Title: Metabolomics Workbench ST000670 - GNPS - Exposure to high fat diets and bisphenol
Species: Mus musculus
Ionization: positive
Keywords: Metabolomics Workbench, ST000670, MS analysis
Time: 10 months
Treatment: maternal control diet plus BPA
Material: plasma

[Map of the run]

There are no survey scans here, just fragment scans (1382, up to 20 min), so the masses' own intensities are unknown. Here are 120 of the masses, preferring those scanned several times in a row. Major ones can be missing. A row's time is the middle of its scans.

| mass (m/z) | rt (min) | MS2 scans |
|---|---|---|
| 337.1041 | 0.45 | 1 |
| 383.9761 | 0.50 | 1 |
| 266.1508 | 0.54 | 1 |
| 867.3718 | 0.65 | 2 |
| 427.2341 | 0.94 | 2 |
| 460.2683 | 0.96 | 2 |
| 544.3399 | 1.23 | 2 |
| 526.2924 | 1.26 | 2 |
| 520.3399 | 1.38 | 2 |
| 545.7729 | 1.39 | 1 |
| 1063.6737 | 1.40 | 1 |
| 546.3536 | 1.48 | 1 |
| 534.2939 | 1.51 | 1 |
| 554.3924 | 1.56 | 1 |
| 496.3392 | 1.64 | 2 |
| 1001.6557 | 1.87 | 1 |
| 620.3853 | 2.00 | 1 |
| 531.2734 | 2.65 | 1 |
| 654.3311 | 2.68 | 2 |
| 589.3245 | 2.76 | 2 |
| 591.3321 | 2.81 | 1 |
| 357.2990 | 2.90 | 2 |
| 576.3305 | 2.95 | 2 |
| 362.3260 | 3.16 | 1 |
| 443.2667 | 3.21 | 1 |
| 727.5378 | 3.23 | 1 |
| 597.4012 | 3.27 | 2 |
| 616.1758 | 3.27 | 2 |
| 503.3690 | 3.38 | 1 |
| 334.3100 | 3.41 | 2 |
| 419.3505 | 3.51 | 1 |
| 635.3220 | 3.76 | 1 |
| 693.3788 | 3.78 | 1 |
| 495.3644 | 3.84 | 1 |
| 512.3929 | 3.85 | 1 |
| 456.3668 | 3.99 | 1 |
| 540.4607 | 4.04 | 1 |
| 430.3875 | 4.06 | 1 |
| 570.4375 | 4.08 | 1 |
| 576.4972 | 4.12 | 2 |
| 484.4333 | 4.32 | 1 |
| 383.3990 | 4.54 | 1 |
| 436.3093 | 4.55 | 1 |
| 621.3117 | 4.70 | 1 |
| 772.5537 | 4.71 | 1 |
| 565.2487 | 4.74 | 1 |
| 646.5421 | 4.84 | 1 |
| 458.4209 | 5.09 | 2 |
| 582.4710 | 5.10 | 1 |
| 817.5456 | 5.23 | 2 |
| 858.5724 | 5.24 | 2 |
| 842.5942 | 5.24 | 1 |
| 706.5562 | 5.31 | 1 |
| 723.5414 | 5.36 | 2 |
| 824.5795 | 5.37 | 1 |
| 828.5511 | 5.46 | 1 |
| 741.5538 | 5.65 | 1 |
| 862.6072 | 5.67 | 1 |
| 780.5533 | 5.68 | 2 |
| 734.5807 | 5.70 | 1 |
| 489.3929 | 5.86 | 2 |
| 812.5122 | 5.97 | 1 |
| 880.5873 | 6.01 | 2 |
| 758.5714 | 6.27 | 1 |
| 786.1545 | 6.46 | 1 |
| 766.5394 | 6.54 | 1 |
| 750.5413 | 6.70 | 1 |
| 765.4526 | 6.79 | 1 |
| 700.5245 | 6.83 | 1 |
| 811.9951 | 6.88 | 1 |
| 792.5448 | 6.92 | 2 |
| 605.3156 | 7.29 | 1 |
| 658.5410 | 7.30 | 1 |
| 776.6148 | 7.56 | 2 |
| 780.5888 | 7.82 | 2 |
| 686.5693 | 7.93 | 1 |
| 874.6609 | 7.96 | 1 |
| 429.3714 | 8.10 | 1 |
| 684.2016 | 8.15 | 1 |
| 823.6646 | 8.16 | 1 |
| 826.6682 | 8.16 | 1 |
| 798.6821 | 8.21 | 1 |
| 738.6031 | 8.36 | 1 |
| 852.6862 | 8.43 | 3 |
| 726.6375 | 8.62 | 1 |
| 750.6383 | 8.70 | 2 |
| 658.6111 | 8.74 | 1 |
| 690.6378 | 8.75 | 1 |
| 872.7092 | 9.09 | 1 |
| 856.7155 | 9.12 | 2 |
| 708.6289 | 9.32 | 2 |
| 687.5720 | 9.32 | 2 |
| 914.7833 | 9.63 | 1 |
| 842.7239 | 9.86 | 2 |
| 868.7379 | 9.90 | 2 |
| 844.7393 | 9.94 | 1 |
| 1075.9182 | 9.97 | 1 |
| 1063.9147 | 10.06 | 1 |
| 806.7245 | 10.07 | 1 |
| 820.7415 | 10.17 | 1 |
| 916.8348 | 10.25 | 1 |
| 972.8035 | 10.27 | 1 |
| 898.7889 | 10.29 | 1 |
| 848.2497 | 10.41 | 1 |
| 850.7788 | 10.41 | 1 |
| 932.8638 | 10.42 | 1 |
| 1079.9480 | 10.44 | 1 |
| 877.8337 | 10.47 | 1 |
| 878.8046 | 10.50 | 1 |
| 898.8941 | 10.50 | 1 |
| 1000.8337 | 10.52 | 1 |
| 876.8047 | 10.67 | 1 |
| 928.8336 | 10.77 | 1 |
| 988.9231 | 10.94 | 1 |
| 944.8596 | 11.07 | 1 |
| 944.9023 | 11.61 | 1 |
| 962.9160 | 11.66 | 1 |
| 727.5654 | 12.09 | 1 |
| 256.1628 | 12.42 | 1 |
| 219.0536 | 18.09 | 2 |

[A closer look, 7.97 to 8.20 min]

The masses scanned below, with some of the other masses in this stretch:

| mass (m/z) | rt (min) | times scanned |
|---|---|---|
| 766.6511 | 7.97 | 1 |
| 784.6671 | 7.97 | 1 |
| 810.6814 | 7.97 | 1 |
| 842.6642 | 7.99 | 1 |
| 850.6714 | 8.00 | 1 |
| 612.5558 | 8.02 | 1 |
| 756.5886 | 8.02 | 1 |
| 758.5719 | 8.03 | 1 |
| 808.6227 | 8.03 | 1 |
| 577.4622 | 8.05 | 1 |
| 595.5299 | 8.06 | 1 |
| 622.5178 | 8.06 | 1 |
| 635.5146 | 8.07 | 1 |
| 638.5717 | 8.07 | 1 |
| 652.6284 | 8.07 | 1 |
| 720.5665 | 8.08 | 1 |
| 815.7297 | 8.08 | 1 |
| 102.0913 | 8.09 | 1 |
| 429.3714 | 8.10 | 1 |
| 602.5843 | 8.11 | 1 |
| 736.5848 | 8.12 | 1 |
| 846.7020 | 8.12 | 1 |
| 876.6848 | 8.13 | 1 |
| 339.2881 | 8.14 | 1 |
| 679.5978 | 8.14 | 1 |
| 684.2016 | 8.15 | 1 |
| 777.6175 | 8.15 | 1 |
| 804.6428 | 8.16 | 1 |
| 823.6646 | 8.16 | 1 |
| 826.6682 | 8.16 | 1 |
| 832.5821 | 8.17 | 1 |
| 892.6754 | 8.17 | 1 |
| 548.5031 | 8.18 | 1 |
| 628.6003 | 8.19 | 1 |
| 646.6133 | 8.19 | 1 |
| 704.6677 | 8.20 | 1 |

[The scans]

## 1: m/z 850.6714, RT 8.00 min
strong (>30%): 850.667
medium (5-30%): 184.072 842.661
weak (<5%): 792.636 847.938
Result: Tentative composition C50H93NO7P+. (p = 0.71).
Fragment ions:
- m/z 850.667 precursor
- m/z 184.072 C5H15NO4P+

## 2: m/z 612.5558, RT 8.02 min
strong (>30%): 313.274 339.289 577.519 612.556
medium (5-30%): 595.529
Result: diacylglycerol; DG 16:0_18:1; C37H70O5; [M+NH4]+.
Fragment ions:
- m/z 612.556 precursor
- m/z 595.529 C37H71O5+
- m/z 577.519 C37H69O4+
- m/z 339.289 C21H39O3+
- m/z 313.274 C19H37O3+

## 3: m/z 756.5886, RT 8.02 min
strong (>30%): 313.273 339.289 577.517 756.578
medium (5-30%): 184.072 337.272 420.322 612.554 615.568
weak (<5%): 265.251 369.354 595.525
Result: Tentative composition C43H83NO7P+. (p = 0.77). Likely class: Glycerophospholipids.
Fragment ions:
- m/z 615.568 C41H75O3+
- m/z 577.517 C37H69O4+
- m/z 420.322 C22H47NO4P+
- m/z 339.289 C21H39O3+
- m/z 337.272 C21H37O3+
- m/z 313.273 C19H37O3+
- m/z 184.072 C5H15NO4P+

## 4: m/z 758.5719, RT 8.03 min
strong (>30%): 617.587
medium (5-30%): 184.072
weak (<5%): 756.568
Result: Likely the lipid PC 34:2 (C42H80NO8P, [M+H]+). (p = 0.81).
Fragment ions:
- m/z 617.587 C41H77O3+
- m/z 184.072 C5H15NO4P+

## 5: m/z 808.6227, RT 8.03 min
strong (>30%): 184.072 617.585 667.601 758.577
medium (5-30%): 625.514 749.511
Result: Tentative composition C47H87NO7P+. A better scan would help confirm this. (p = 0.74).
Fragment ions:
- m/z 758.577 C46H81NO5P+
- m/z 667.601 C45H79O3+
- m/z 617.585 C41H77O3+
- m/z 184.072 C5H15NO4P+

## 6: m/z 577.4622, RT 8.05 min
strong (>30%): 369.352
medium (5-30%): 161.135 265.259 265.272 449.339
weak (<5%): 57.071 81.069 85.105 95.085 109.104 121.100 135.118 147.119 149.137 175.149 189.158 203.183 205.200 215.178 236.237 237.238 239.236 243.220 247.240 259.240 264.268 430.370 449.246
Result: Tentative composition C39H61O3+. (p = 0.56).
Fragment ions:
- m/z 449.339 C31H45O2+
- m/z 369.352 C27H45+
- m/z 135.118 C10H15+
Ranked candidates for C39H60O3 [M+H]+:
- 0.21 CC(C)CCCC(C)C1CCC2C3CC=C4CC(OC(=O)CCCCCOc5ccccc5)CCC4(C)C3CCC12C
- 0.15 CCCCCOc1ccc(C(=O)OC2CCC3(C)C(=CCC4C3CCC3(C)C(C(C)CCCC(C)C)CCC43)C2)cc1
- 0.06 CCCCCCCCC1CCC2C3CC=C4CC(OC(=O)Oc5ccc(CCCCC)cc5)CCC4(C)C3CCC12C
- 0.58 not listed

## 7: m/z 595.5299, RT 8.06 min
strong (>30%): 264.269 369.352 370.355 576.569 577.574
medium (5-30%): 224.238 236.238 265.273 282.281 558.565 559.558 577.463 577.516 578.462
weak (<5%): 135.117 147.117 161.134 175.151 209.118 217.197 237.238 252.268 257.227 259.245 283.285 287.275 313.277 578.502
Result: Comes out with scan 2, and the two masses fit one molecule, C37H70O5, as [M+NH4]+ there and [M+H]+ here. The ion is then C37H71O5+.

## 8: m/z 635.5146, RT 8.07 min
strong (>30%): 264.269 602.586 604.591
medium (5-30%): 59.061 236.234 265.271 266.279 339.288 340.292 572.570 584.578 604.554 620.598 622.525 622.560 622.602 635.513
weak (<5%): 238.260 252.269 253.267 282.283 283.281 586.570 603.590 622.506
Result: Tentative composition C41H67N2O3+. This ion alone may not settle the call. Some main peaks are unassigned, so the spectrum may be mixed.

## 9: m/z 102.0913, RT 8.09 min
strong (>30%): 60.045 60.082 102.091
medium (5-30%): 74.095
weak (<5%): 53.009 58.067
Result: Tentative composition C5H12NO+. (p = 0.80).
Fragment ions:
- m/z 102.091 precursor
- m/z 74.095 C4H12N+
- m/z 60.082 C3H10N+
- m/z 60.045 C2H6NO+

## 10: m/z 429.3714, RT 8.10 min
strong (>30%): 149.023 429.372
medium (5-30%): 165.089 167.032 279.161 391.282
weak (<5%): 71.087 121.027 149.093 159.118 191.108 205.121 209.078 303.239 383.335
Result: Tentative composition C29H49O2+. A better scan would help confirm this. Some main peaks are unassigned, so the spectrum may be mixed.

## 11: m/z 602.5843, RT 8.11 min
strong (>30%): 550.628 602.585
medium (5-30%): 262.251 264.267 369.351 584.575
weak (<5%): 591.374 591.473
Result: Tentative composition C40H76NO2+. A better scan would help confirm this. Some main peaks are unassigned, so the spectrum may be mixed.

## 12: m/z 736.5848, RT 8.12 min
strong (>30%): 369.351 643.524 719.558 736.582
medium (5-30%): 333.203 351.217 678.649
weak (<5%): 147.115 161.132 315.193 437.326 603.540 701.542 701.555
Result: Tentatively the lipid CE 20:5;O3 (C47H74O5, [M+NH4]+). A better scan would help confirm this. (p = 0.50).
Fragment ions:
- m/z 736.582 precursor
- m/z 719.558 C47H75O5+
- m/z 643.524 C41H71O5+
- m/z 369.351 C27H45+
- m/z 351.217 C20H31O5+
- m/z 333.203 C20H29O4+

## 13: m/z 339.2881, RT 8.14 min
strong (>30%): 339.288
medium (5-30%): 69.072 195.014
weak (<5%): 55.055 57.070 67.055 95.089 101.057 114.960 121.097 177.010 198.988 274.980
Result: Tentative composition C21H39O3+. A better scan would help confirm this.

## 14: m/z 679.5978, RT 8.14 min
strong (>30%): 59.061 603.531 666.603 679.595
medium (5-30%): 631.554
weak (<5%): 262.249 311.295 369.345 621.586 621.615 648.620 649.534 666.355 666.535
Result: Reads as inorganic or metal-containing ion. (p = 0.80)

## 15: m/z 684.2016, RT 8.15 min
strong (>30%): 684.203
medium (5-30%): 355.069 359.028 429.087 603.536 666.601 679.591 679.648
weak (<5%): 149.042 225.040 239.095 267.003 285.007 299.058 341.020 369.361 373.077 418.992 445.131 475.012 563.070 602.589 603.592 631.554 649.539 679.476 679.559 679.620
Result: Reads as siloxane background ion. A better scan would help confirm this. (p = 0.93)

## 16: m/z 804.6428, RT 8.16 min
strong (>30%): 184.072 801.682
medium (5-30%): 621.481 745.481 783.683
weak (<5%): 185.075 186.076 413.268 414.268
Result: Tentative composition C45H91NO8P+.

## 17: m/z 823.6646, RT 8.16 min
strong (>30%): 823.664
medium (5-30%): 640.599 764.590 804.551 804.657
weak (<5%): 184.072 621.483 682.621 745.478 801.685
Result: Composition C46H93N2NaO6P+; not identified further. A better scan would help confirm this. (p = 0.93).
Fragment ions:
- m/z 823.664 precursor
- m/z 764.590 C43H84NNaO6P+

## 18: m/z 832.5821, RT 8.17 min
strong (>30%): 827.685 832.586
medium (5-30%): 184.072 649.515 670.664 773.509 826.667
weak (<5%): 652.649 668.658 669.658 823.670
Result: Tentative composition C46H84NNaO8P+.

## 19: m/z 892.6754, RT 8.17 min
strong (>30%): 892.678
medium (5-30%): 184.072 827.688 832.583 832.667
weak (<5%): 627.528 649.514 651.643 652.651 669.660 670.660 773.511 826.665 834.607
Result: Tentative composition C52H95NO8P+. A better scan would help confirm this.

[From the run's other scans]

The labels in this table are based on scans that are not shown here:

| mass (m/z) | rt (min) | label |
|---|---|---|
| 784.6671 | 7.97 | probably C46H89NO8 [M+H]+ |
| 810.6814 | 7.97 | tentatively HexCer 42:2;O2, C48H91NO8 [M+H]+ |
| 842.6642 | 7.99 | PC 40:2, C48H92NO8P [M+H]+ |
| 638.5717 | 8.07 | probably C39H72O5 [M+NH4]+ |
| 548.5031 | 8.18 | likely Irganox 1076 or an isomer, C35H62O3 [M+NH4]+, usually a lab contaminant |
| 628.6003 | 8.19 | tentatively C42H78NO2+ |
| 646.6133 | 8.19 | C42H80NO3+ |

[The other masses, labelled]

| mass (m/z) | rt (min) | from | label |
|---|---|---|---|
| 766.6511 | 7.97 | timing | probably [M+H-H2O]+ of the molecule that gives 784.6671 (C46H89NO8) |
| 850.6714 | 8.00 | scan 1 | tentatively C50H93NO7P+ |
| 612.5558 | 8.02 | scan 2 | DG 16:0_18:1, C37H70O5 [M+NH4]+ |
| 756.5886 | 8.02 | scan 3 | tentatively C43H83NO7P+ |
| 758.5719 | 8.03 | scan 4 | likely PC 34:2, C42H80NO8P [M+H]+ |
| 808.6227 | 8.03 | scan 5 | tentatively C47H87NO7P+ |
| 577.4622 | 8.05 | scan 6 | tentatively C39H61O3+ |
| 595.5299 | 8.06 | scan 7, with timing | probably [M+H]+ of the molecule that gives 612.5558 (DG 16:0_18:1) |
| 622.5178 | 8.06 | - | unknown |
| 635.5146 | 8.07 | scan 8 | tentatively C41H67N2O3+ (the spectrum may be mixed) |
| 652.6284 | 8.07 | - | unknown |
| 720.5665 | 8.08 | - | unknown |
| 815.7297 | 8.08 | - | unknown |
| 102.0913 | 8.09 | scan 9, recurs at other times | tentatively C5H12NO+ (perhaps background, or a peak's tail) |
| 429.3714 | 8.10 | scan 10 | tentatively C29H49O2+ (the spectrum may be mixed) |
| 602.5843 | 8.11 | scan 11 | tentatively C40H76NO2+ (the spectrum may be mixed) |
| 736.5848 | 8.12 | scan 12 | tentatively CE 20:5;O3, C47H74O5 [M+NH4]+ |
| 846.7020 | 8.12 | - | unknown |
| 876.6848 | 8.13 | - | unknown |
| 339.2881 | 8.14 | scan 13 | tentatively C21H39O3+ |
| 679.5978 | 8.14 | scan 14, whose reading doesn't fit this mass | unknown |
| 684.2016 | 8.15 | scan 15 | probably a siloxane background ion |
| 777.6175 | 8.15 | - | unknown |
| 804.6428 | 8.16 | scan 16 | tentatively C45H91NO8P+ |
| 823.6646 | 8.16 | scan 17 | probably C46H93N2NaO6P+ |
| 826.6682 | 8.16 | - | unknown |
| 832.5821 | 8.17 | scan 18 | tentatively C46H84NNaO8P+ |
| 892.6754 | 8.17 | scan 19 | tentatively C52H95NO8P+ |
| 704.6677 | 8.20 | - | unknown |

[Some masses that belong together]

- At 7.97 min, 2 masses probably come from one molecule, C46H89NO8: 784.6671 [M+H]+ and 766.6511 [M+H-H2O]+.
- At 8.02 min, 2 masses probably come from one molecule, DG 16:0_18:1 (C37H70O5): 612.5558 [M+NH4]+ and 595.5299 [M+H]+.